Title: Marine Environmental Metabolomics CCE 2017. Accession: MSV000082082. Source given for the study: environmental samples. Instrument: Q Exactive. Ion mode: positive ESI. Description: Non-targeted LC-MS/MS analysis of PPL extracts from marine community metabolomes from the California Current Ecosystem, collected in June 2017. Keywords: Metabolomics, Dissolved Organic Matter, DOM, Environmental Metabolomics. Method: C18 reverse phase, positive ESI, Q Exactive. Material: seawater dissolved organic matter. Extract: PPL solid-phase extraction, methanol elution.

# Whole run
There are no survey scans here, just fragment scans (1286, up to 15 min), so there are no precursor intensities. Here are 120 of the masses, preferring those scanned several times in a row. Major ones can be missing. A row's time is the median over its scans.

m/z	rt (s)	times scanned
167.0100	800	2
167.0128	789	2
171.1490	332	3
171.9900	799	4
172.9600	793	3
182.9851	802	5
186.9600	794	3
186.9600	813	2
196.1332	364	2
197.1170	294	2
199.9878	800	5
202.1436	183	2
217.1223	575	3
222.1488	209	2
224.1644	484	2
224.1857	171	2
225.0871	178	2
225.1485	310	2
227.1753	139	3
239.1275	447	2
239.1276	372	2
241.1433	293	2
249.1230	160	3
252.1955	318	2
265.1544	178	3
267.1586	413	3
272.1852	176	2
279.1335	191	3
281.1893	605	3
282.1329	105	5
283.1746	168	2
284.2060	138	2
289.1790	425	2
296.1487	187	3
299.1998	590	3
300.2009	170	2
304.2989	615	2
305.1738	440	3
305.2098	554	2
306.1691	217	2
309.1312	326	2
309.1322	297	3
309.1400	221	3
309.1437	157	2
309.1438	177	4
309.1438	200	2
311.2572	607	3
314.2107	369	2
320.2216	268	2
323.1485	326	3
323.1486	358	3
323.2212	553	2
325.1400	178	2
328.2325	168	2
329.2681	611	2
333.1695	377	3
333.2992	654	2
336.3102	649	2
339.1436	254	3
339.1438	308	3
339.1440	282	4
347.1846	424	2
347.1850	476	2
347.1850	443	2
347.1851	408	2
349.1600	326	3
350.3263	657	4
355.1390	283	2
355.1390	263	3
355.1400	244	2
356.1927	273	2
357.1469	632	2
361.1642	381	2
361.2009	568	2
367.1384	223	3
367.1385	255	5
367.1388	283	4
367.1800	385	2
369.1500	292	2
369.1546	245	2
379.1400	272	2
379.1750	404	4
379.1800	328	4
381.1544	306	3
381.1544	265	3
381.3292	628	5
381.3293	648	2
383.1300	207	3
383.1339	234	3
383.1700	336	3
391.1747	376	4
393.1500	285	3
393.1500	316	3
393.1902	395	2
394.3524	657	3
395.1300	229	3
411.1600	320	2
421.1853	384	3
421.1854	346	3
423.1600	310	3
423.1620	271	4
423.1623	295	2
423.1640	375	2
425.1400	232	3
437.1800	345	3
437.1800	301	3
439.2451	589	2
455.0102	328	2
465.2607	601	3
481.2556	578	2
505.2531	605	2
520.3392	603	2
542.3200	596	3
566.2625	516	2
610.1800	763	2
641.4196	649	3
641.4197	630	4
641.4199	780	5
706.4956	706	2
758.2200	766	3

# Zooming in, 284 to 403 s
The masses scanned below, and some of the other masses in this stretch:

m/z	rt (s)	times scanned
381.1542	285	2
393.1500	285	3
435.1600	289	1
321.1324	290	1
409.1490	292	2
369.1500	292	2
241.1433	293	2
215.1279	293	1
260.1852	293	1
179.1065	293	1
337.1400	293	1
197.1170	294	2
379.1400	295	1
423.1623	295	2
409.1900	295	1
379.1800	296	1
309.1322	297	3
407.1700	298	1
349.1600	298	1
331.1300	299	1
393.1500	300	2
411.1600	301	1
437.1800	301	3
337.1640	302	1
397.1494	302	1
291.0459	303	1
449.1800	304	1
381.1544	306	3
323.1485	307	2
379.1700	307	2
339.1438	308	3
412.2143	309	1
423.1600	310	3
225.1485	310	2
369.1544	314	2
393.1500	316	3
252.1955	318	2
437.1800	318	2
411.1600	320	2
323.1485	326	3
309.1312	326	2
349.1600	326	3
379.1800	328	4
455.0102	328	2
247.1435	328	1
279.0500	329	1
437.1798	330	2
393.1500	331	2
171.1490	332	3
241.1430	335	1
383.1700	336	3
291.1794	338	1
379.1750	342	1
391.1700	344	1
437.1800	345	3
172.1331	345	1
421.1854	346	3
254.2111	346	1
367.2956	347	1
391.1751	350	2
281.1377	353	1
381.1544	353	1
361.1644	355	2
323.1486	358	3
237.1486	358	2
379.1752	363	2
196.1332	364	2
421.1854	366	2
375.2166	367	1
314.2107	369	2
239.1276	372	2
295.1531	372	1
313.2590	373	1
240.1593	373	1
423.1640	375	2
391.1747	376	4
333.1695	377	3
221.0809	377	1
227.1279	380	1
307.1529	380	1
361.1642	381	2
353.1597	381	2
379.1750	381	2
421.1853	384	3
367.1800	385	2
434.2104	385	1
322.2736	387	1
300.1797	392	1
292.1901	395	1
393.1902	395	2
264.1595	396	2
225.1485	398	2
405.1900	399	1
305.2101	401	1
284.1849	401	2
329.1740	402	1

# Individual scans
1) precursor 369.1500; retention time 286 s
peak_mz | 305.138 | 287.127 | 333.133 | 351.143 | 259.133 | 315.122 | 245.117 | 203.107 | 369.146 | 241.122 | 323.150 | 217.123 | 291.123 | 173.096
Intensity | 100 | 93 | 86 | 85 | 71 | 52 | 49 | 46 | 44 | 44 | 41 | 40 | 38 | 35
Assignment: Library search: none. No formula scored well.

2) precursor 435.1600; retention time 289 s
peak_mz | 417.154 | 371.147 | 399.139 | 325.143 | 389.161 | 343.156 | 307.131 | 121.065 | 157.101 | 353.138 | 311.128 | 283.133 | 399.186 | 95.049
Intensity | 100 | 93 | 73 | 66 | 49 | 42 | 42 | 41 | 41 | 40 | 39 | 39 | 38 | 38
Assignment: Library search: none. No formula scored well. Mass differences fit 2 H2O to 399.139. Low-mass fragments fit 157.101 C12H13+, 121.065 C8H9O+, 95.049 C6H7O+.

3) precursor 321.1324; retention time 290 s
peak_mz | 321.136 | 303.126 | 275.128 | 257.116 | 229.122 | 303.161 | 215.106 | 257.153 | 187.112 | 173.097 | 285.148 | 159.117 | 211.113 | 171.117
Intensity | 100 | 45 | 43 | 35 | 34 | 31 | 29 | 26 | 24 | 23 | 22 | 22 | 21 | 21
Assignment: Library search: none. No formula scored well. Mass differences fit CH2O2 to 275.128, CH2O2 + H2O to 257.116. Low-mass fragments fit 171.117 C13H15+, 159.117 C12H15+.

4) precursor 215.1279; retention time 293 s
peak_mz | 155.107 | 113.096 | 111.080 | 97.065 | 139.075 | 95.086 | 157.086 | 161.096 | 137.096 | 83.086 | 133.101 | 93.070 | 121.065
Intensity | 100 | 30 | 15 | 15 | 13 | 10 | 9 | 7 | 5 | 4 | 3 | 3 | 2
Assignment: Tentatively 8,10-dioxoundecanoic acid, CC(=O)CC(=O)CCCCCCC(=O)O (C11H18O4, [M+H]+). Confidence 0.60. Likely class: Keto acids and derivatives.
Peaks:
m/z 83.086 C6H11+
m/z 95.086 C7H11+
m/z 97.065 C6H9O+
m/z 111.080 C7H11O+
m/z 113.096 C7H13O+
m/z 137.096 C9H13O+ (C2H6O3 lost)
m/z 139.075 C8H11O2+ (C3H8O2 lost)
m/z 155.107 C9H15O2+ (C2H4O2 lost)
m/z 157.086 C8H13O3+ (C3H6O lost)
m/z 161.096 C11H13O+ (3 H2O lost)
Candidates for C11H18O4 [M+H]+, with the chance of each:
8,10-dioxoundecanoic acid, CC(=O)CC(=O)CCCCCCC(=O)O 0.60
6,8-dioxononyl acetate, CC(=O)CC(=O)CCCCCOC(C)=O 0.03
none of these 0.37

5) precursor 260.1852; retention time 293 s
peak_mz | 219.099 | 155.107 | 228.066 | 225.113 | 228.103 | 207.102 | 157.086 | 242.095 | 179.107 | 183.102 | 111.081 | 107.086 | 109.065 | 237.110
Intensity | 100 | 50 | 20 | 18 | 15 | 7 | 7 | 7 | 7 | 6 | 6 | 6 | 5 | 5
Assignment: Tentative composition C13H26NO4+. The call may need more than this one scan.

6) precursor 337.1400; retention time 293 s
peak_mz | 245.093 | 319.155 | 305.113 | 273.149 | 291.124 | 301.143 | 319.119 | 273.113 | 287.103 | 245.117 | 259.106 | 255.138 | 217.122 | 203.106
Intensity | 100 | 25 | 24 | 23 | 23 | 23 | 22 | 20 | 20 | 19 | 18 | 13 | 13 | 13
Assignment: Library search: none. No formula scored well. Mass differences fit CH4O to 305.113.

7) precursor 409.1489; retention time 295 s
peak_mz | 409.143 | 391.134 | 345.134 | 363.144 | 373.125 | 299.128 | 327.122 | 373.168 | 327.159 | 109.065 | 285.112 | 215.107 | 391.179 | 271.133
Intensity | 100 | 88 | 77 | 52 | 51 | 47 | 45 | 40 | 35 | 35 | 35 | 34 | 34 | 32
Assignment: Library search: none. No formula scored well. Mass differences fit CH2O2 to 363.144, CH2O2 + H2O to 345.134. Low-mass fragments fit 109.065 C7H9O+.

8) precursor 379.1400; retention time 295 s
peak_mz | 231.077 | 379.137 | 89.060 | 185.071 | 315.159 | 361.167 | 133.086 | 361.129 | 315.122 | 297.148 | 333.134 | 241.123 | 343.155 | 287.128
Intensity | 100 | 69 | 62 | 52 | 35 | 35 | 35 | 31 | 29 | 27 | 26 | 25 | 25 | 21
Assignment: Tentative composition C19H23O8+. Confidence 0.59.
Peaks:
m/z 89.060 C4H9O2+
m/z 241.123 C16H17O2+
m/z 287.128 C17H19O4+ (C2H4O4 lost)
m/z 315.122 C18H19O5+ (CH2O2 + H2O lost)
m/z 333.134 C18H21O6+ (CH2O2 lost)
m/z 361.129 C19H21O7+ (H2O lost)
m/z 379.137 C19H23O8+ (precursor)

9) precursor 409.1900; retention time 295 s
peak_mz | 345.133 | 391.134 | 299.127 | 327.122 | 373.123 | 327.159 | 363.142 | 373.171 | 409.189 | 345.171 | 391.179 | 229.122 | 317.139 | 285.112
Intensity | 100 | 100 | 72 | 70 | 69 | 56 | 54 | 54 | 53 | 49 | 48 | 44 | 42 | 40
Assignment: Probably not a sample metabolite as such: calcium adduct ion, CaC17H36NO5Cl+. Confidence 0.71.

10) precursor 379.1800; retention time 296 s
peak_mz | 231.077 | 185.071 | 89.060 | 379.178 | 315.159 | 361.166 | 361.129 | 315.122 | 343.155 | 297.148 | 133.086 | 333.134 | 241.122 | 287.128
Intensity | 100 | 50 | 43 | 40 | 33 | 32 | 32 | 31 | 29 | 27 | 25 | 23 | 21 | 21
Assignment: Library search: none. No formula scored well. Low-mass fragments fit 89.060 C4H9O2+.

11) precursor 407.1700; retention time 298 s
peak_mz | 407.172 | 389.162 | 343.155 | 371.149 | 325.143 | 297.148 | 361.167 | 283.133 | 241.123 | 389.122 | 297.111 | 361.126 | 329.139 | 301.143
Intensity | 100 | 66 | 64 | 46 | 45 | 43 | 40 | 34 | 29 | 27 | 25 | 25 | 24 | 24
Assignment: C21H27O8+; most likely C21H26O8 as [M+H]+. No structure assigned. Confidence 0.87.
Peaks:
m/z 241.123 C16H17O2+
m/z 283.133 C18H19O3+
m/z 297.111 C18H17O4+
m/z 297.148 C19H21O3+
m/z 301.143 C18H21O4+
m/z 325.143 C20H21O4+
m/z 329.139 C19H21O5+ (C2H6O3 lost)
m/z 343.155 C20H23O5+ (CH2O2 + H2O lost)
m/z 371.149 C21H23O6+ (2 H2O lost)
m/z 407.172 C21H27O8+ (precursor)

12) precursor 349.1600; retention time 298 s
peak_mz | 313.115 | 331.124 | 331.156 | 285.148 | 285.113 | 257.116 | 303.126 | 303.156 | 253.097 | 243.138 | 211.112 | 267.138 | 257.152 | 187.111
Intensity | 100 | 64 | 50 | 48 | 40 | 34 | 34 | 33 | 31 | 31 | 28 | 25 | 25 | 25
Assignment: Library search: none. No formula scored well.

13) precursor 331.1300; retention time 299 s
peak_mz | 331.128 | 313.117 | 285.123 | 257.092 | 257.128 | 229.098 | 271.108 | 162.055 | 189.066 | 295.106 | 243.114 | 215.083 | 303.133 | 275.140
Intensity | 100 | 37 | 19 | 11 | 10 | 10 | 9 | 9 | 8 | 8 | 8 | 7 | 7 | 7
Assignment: The ion is C17H19N2O5+. Confidence 0.99.
Peaks:
m/z 162.055 C9H8NO2+
m/z 189.066 C10H9N2O2+
m/z 229.098 C13H13N2O2+
m/z 243.114 C14H15N2O2+ (C3H4O3 lost)
m/z 257.092 C14H13N2O3+ (C3H6O2 lost)
m/z 257.128 C15H17N2O2+ (C2H2O3 lost)
m/z 271.108 C15H15N2O3+ (C2H4O2 lost)
m/z 275.140 C15H19N2O3+ (C2O2 lost)
m/z 285.123 C16H17N2O3+ (CH2O2 lost)
m/z 331.128 C17H19N2O5+ (precursor)

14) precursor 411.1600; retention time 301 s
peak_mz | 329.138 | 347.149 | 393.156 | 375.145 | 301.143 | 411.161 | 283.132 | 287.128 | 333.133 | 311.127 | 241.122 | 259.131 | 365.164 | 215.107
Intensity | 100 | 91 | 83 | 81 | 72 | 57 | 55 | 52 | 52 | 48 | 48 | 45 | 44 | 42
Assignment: Likely metal adduct ion. Confidence 0.66.

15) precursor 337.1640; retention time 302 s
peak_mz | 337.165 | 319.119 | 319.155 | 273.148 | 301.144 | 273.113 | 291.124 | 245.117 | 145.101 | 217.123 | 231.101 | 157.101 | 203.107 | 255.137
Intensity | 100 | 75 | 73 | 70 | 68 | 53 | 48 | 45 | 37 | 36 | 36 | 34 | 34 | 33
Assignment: C18H25O6+; most likely C18H24O6 as [M+H]+. No structure assigned. Confidence 0.94.
Peaks:
m/z 157.101 C12H13+
m/z 203.107 C13H15O2+
m/z 217.123 C14H17O2+
m/z 231.101 C14H15O3+
m/z 245.117 C15H17O3+ (C3H8O3 lost)
m/z 255.137 C17H19O2+
m/z 273.113 C16H17O4+
m/z 273.148 C17H21O3+ (CH2O2 + H2O lost)
m/z 301.144 C18H21O4+ (2 H2O lost)
m/z 337.165 C18H25O6+ (precursor)

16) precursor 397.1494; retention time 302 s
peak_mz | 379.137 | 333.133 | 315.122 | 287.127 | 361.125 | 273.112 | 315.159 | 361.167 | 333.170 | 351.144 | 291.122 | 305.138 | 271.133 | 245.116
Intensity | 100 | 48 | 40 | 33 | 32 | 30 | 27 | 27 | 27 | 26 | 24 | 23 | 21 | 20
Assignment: C19H25O9+; most likely C19H24O9 as [M+H]+. No structure assigned. Confidence 0.80.
Peaks:
m/z 271.133 C17H19O3+
m/z 273.112 C16H17O4+
m/z 287.127 C17H19O4+
m/z 291.122 C16H19O5+
m/z 305.138 C17H21O5+ (C2H4O4 lost)
m/z 315.122 C18H19O5+
m/z 333.133 C18H21O6+ (CH2O2 + H2O lost)
m/z 351.144 C18H23O7+ (CH2O2 lost)

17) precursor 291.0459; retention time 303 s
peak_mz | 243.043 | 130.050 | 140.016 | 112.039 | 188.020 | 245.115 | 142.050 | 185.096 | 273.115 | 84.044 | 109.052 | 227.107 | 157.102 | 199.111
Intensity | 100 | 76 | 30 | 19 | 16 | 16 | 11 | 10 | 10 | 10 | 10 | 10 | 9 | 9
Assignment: Tentative composition C10H15N2O4S2+. A better scan would help confirm this. Confidence 0.82.
Peaks:
m/z 84.044 C4H6NO+
m/z 112.039 C5H6NO2+
m/z 130.050 C5H8NO3+
m/z 140.016 C6H6NOS+
m/z 142.050 C6H8NO3+
m/z 188.020 C7H10NOS2+
m/z 243.043 C9H11N2O4S+ (CH4S lost)

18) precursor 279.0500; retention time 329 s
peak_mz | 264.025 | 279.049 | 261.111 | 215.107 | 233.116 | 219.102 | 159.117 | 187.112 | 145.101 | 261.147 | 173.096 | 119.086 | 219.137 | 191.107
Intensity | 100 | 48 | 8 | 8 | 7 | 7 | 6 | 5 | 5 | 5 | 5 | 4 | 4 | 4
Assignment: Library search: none. No formula scored well.

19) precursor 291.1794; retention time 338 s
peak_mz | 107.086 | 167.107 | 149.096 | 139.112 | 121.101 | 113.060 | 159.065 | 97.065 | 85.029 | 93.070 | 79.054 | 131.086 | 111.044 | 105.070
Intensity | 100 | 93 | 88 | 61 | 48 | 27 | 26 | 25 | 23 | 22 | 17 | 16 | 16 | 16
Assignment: C14H27O6+; most likely C14H26O6 as [M+H]+. No structure assigned. Confidence 0.87.
Peaks:
m/z 79.054 C6H7+
m/z 85.029 C4H5O2+
m/z 93.070 C7H9+
m/z 97.065 C6H9O+
m/z 105.070 C8H9+
m/z 107.086 C8H11+
m/z 111.044 C6H7O2+
m/z 113.060 C6H9O2+
m/z 121.101 C9H13+
m/z 131.086 C10H11+
m/z 139.112 C9H15O+
m/z 149.096 C10H13O+
m/z 159.065 C7H11O4+

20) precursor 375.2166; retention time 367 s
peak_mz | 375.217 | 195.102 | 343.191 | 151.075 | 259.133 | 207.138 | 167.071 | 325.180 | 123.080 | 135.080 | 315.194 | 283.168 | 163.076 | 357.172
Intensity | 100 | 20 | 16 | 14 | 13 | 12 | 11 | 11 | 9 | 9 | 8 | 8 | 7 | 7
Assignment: The ion is C22H31O5+. Confidence 1.00. Likely class: Prenol lipids.
Peaks:
m/z 123.080 C8H11O+
m/z 135.080 C9H11O+
m/z 151.075 C9H11O2+
m/z 163.076 C10H11O2+
m/z 167.071 C9H11O3+
m/z 195.102 C11H15O3+
m/z 207.138 C13H19O2+
m/z 259.133 C16H19O3+
m/z 315.194 C20H27O3+ (C2H4O2 lost)
m/z 325.180 C21H25O3+
m/z 343.191 C21H27O4+ (CH4O lost)
m/z 375.217 C22H31O5+ (precursor)
Candidates, with the chance of each:
COC1=CC(C)C2CC3OC(=O)CC4C(C)=C(OC)CC(C2(C)C1=O)C34C as [M+H]+ 0.20
Nigakilactone B, COC1=CC(C)C2CC3OC(=O)CC4C(C)C(OC)C(O)C(C2(C)C1=O)C34C as [M+H-H2O]+ 0.13
none of these 0.67

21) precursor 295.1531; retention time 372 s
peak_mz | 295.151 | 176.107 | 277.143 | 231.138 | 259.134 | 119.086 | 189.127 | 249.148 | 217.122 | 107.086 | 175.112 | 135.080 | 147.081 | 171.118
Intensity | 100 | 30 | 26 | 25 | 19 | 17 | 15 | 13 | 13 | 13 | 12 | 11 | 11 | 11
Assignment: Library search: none. No formula scored well. Mass differences fit H2O to 277.143, CH2O2 to 249.148, CH2O2 + H2O to 231.138. Low-mass fragments fit 135.080 C9H11O+, 119.086 C9H11+, 107.086 C8H11+.

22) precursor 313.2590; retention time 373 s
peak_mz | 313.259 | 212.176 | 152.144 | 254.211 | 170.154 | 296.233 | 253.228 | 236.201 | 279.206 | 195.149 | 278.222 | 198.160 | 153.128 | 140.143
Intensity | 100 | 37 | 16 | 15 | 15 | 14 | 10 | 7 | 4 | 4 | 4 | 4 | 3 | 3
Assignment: C16H33N4O2+; most likely C16H32N4O2 as [M+H]+. No structure assigned. Confidence 0.95.
Peaks:
m/z 140.143 C9H18N+
m/z 152.144 C10H18N+
m/z 153.128 C10H17O+
m/z 170.154 C10H20NO+
m/z 195.149 C11H19N2O+
m/z 198.160 C10H20N3O+
m/z 212.176 C11H22N3O+
m/z 236.201 C15H26NO+ (CH7N3O lost)
m/z 253.228 C15H29N2O+ (CH4N2O lost)
m/z 254.211 C15H28NO2+ (CH5N3 lost)
m/z 278.222 C16H28N3O+ (H2O + NH3 lost)
m/z 296.233 C16H30N3O2+ (NH3 lost)
m/z 313.259 C16H33N4O2+ (precursor)

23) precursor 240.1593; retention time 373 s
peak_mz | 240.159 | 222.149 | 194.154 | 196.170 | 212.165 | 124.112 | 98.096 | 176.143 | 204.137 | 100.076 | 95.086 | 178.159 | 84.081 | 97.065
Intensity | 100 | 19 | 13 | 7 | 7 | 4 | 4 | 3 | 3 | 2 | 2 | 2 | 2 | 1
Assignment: The ion is C13H22NO3+. Confidence 1.00.
Peaks:
m/z 84.081 C5H10N+
m/z 95.086 C7H11+
m/z 97.065 C6H9O+
m/z 98.096 C6H12N+
m/z 100.076 C5H10NO+
m/z 124.112 C8H14N+
m/z 176.143 C12H18N+ (CH2O2 + H2O lost)
m/z 178.159 C12H20N+ (CH2O3 lost)
m/z 194.154 C12H20NO+ (CH2O2 lost)
m/z 196.170 C12H22NO+ (CO2 lost)
m/z 204.137 C13H18NO+ (2 H2O lost)
m/z 212.165 C12H22NO2+ (CO lost)
m/z 222.149 C13H20NO2+ (H2O lost)
m/z 240.159 C13H22NO3+ (precursor)

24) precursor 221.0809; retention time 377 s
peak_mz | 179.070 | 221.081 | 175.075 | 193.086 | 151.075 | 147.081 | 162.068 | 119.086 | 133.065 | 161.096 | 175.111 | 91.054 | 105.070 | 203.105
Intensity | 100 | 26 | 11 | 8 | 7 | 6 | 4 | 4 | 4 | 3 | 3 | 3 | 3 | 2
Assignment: The ion is C12H13O4+. Confidence 1.00.
Peaks:
m/z 147.081 C10H11O+ (C2H2O3 lost)
m/z 151.075 C9H11O2+ (C3H2O2 lost)
m/z 175.075 C11H11O2+ (CH2O2 lost)
m/z 179.070 C10H11O3+ (C2H2O lost)
m/z 193.086 C11H13O3+ (CO lost)
m/z 221.081 C12H13O4+ (precursor)

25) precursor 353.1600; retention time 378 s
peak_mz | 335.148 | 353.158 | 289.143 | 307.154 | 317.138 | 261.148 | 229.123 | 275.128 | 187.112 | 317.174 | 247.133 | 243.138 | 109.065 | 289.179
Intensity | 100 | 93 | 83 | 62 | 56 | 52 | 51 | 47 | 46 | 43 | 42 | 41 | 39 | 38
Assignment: C18H25O7+; most likely C18H24O7 as [M+H]+. No structure assigned. Confidence 0.88.
Peaks:
m/z 109.065 C7H9O+
m/z 187.112 C13H15O+
m/z 229.123 C15H17O2+
m/z 243.138 C16H19O2+
m/z 247.133 C15H19O3+
m/z 261.148 C16H21O3+ (C2H4O4 lost)
m/z 275.128 C16H19O4+ (C2H6O3 lost)
m/z 289.143 C17H21O4+ (CH2O2 + H2O lost)
m/z 307.154 C17H23O5+ (CH2O2 lost)
m/z 317.138 C18H21O5+ (2 H2O lost)
m/z 335.148 C18H23O6+ (H2O lost)
m/z 353.158 C18H25O7+ (precursor)

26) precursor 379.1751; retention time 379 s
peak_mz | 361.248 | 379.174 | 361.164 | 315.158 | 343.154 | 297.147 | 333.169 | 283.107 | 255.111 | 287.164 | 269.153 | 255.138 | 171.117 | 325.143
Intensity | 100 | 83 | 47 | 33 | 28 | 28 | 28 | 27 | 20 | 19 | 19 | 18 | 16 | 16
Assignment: C20H27O7+; most likely C20H26O7 as [M+H]+. No structure assigned. Confidence 0.95.
Peaks:
m/z 171.117 C13H15+
m/z 255.138 C17H19O2+
m/z 269.153 C18H21O2+
m/z 287.164 C18H23O3+ (C2H4O4 lost)
m/z 315.158 C19H23O4+ (CH2O2 + H2O lost)
m/z 325.143 C20H21O4+ (3 H2O lost)
m/z 333.169 C19H25O5+ (CH2O2 lost)
m/z 343.154 C20H23O5+ (2 H2O lost)
m/z 361.164 C20H25O6+ (H2O lost)
m/z 379.174 C20H27O7+ (precursor)

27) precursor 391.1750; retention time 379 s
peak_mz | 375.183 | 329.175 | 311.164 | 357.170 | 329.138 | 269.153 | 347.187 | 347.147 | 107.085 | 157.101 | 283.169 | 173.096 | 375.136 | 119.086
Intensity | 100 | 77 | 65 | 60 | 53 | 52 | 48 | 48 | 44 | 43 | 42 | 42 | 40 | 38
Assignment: C21H27O7+; most likely C21H26O7 as [M+H]+. No structure assigned. Confidence 0.75.
Peaks:
m/z 107.085 C8H11+
m/z 119.086 C9H11+
m/z 157.101 C12H13+
m/z 173.096 C12H13O+
m/z 269.153 C18H21O2+
m/z 283.169 C19H23O2+
m/z 311.164 C20H23O3+ (CH4O4 lost)
m/z 329.138 C19H21O5+ (C2H6O2 lost)
m/z 329.175 C20H25O4+ (CH2O3 lost)

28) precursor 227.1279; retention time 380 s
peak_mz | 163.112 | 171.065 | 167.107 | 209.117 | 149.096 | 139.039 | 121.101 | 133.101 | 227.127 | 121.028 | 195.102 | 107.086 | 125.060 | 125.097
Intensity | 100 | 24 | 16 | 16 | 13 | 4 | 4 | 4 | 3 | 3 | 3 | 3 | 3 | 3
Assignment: The ion is C12H19O4+. Confidence 1.00.
Peaks:
m/z 149.096 C10H13O+ (C2H6O3 lost)
m/z 163.112 C11H15O+ (CH2O2 + H2O lost)
m/z 167.107 C10H15O2+ (C2H4O2 lost)
m/z 171.065 C8H11O4+ (C4H8 lost)
m/z 209.117 C12H17O3+ (H2O lost)
m/z 227.127 C12H19O4+ (precursor)

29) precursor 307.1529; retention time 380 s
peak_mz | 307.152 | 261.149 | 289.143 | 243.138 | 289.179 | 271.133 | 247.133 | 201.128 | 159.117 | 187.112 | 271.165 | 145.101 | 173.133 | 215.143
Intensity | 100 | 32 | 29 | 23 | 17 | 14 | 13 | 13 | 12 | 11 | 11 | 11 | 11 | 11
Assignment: The ion is C17H23O5+. Confidence 1.00.
Peaks:
m/z 159.117 C12H15+
m/z 173.133 C13H17+
m/z 187.112 C13H15O+
m/z 201.128 C14H17O+
m/z 215.143 C15H19O+ (C2H4O4 lost)
m/z 243.138 C16H19O2+ (CH2O2 + H2O lost)
m/z 247.133 C15H19O3+ (C2H4O2 lost)
m/z 261.149 C16H21O3+ (CH2O2 lost)
m/z 271.133 C17H19O3+ (2 H2O lost)
m/z 289.143 C17H21O4+ (H2O lost)
m/z 307.152 C17H23O5+ (precursor)

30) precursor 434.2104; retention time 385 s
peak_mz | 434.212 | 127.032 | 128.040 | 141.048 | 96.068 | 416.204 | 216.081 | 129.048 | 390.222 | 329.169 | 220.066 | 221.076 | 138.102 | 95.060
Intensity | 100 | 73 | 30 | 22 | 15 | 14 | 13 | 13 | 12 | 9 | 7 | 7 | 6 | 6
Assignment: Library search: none. Formula candidates: C22H32N3O4S+ 0.62. If right, neutral C22H31N3O4S, [M+H]+. If C22H32N3O4S+: assigned product ions: 390.222 C21H32N3O2S+, 329.169 C19H25N2OS+, 141.048 C6H9N2S+, 138.102 C7H12N3+, 129.048 C5H9N2S+, 127.032 C5H7N2S+, 95.060 C5H7N2+. Mass differences fit CO2 to 390.222.

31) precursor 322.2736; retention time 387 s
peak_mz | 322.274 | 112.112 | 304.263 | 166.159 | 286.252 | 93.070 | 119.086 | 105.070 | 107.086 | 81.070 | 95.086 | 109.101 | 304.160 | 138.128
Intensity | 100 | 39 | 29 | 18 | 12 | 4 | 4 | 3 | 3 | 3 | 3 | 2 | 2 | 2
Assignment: The ion is C20H36NO2+. Confidence 1.00.
Peaks:
m/z 81.070 C6H9+
m/z 93.070 C7H9+
m/z 95.086 C7H11+
m/z 105.070 C8H9+
m/z 107.086 C8H11+
m/z 109.101 C8H13+
m/z 112.112 C7H14N+
m/z 119.086 C9H11+
m/z 138.128 C9H16N+
m/z 166.159 C11H20N+
m/z 286.252 C20H32N+ (2 H2O lost)
m/z 304.263 C20H34NO+ (H2O lost)
m/z 322.274 C20H36NO2+ (precursor)
Candidates for C20H35NO2 [M+H]+, with the chance of each:
CCC(O)C(C)=CCC(C)C=C1CN2CCCCC2C(C)(O)C1 0.18
none of these 0.82

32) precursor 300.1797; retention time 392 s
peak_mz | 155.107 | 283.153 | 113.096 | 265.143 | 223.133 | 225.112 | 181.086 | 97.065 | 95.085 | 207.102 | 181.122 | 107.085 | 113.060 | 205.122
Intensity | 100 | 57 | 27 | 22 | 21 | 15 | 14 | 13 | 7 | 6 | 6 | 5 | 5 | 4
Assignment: C15H26NO5+; most likely C15H22O5 as [M+NH4]+. No structure assigned. Confidence 0.99.
Peaks:
m/z 95.085 C7H11+
m/z 97.065 C6H9O+
m/z 107.085 C8H11+
m/z 113.060 C6H9O2+
m/z 113.096 C7H13O+
m/z 155.107 C9H15O2+
m/z 181.086 C10H13O3+
m/z 181.122 C11H17O2+
m/z 205.122 C13H17O2+
m/z 207.102 C12H15O3+
m/z 223.133 C13H19O3+ (C2H7NO2 lost)
m/z 225.112 C12H17O4+ (C3H9NO lost)
m/z 265.143 C15H21O4+ (H2O + NH3 lost)
m/z 283.153 C15H23O5+ (NH3 lost)

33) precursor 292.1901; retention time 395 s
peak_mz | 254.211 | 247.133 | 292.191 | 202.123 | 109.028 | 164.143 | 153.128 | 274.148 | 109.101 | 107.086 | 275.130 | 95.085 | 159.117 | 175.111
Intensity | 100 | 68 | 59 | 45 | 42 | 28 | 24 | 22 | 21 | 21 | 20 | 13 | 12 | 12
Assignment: C17H26NO3+; most likely C17H25NO3 as [M+H]+. No structure assigned. A better scan would help confirm this. Confidence 0.71.
Peaks:
m/z 95.085 C7H11+
m/z 107.086 C8H11+
m/z 109.028 C6H5O2+
m/z 109.101 C8H13+
m/z 153.128 C10H17O+
m/z 159.117 C12H15+
m/z 164.143 C11H18N+
m/z 175.111 C12H15O+
m/z 202.123 C13H16NO+ (C4H10O2 lost)
m/z 247.133 C15H19O3+ (C2H7N lost)
m/z 292.191 C17H26NO3+ (precursor)

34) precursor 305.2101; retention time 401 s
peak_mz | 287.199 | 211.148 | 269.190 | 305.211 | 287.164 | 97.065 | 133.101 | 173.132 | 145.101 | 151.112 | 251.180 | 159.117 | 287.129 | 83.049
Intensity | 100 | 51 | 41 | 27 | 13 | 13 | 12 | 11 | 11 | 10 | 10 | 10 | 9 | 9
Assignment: C19H29O3+; most likely C19H28O3 as [M+H]+. No structure assigned. Confidence 0.77.
Peaks:
m/z 83.049 C5H7O+
m/z 97.065 C6H9O+
m/z 151.112 C10H15O+
m/z 159.117 C12H15+
m/z 173.132 C13H17+
m/z 211.148 C16H19+
m/z 251.180 C19H23+ (3 H2O lost)
m/z 269.190 C19H25O+ (2 H2O lost)
m/z 305.211 C19H29O3+ (precursor)
Candidates for C19H28O3 [M+H]+, with the chance of each:
6beta-hydroxytestosterone, CC12CCC(=O)C=C1C(O)CC1C2CCC2(C)C(O)CCC12 0.07
14 alpha-hydroxytestosterone, CC12CCC(=O)C=C1CCC1C2CCC2(C)C(O)CCC12O 0.04
none of these 0.89

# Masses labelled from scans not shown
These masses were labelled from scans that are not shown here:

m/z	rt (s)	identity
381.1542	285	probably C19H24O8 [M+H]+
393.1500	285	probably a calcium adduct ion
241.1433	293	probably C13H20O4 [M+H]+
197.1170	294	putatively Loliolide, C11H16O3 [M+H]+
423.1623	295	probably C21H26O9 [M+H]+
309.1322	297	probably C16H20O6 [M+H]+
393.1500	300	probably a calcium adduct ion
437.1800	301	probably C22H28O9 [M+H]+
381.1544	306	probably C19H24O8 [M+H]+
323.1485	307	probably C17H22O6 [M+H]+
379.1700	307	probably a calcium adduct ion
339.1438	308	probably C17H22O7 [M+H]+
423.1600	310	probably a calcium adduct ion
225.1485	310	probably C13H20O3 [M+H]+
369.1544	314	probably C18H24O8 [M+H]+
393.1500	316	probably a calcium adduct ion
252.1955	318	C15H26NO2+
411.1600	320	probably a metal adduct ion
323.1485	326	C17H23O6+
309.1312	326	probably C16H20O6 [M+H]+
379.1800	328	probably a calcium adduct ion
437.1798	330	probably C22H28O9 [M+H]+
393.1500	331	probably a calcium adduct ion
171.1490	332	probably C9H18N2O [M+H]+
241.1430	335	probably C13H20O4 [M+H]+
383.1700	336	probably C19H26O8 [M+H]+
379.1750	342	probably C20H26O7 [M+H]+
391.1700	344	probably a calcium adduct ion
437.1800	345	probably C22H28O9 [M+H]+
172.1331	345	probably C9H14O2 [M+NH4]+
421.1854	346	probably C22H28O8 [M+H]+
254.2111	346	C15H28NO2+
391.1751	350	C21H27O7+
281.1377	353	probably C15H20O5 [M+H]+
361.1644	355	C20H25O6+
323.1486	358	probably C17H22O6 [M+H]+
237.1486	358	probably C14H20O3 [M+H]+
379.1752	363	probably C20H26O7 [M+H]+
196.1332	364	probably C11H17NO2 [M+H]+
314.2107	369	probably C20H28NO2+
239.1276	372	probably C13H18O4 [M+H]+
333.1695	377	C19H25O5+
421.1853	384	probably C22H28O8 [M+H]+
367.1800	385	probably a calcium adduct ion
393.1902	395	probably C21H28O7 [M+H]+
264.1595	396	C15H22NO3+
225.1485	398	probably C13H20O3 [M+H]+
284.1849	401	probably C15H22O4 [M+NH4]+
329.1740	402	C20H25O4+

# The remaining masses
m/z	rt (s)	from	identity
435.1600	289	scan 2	not assigned
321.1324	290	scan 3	not assigned
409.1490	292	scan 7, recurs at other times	not assigned (perhaps background, or a peak's tail)
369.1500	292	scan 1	not assigned
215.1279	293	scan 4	tentatively 8,10-dioxoundecanoic acid, C11H18O4 [M+H]+
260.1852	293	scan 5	tentatively C13H26NO4+
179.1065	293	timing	probably [M+H-H2O]+ of the molecule that gives 197.1170 (putatively Loliolide)
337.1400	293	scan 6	not assigned
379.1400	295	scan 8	tentatively C19H23O8+
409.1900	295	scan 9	probably a calcium adduct ion
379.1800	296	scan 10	not assigned
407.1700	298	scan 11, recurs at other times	probably C21H26O8 [M+H]+ (perhaps background, or a peak's tail)
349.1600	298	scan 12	not assigned
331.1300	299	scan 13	C17H19N2O5+
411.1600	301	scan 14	probably a metal adduct ion
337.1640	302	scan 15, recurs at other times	probably C18H24O6 [M+H]+ (perhaps background, or a peak's tail)
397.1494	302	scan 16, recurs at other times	probably C19H24O9 [M+H]+ (perhaps background, or a peak's tail)
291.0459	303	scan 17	tentatively C10H15N2O4S2+
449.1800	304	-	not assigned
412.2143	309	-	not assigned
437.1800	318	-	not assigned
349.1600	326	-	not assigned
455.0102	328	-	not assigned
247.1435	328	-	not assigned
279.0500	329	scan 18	not assigned
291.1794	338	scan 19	probably C14H26O6 [M+H]+
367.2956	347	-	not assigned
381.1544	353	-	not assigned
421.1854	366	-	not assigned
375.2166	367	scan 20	C22H31O5+
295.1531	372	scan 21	not assigned
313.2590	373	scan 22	probably C16H32N4O2 [M+H]+
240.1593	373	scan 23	C13H22NO3+
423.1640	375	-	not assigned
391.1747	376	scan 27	probably C21H26O7 [M+H]+
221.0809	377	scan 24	C12H13O4+
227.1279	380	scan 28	C12H19O4+
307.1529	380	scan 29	C17H23O5+
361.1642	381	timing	probably [M+H-H2O]+ of the molecule that gives 379.1750 (C20H26O7)
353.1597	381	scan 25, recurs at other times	probably C18H24O7 [M+H]+ (perhaps background, or a peak's tail)
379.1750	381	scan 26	probably C20H26O7 [M+H]+
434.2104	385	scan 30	not assigned
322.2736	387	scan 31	C20H36NO2+
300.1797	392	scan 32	probably C15H22O5 [M+NH4]+
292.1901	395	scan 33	probably C17H25NO3 [M+H]+
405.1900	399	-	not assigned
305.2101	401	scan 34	probably C19H28O3 [M+H]+

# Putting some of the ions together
- At 294 s, 2 masses probably come from one molecule, putatively Loliolide (C11H16O3): 197.1170 [M+H]+ and 179.1065 [M+H-H2O]+.
- At 381 s, 2 masses probably come from one molecule, C20H26O7: 379.1750 [M+H]+ and 361.1642 [M+H-H2O]+.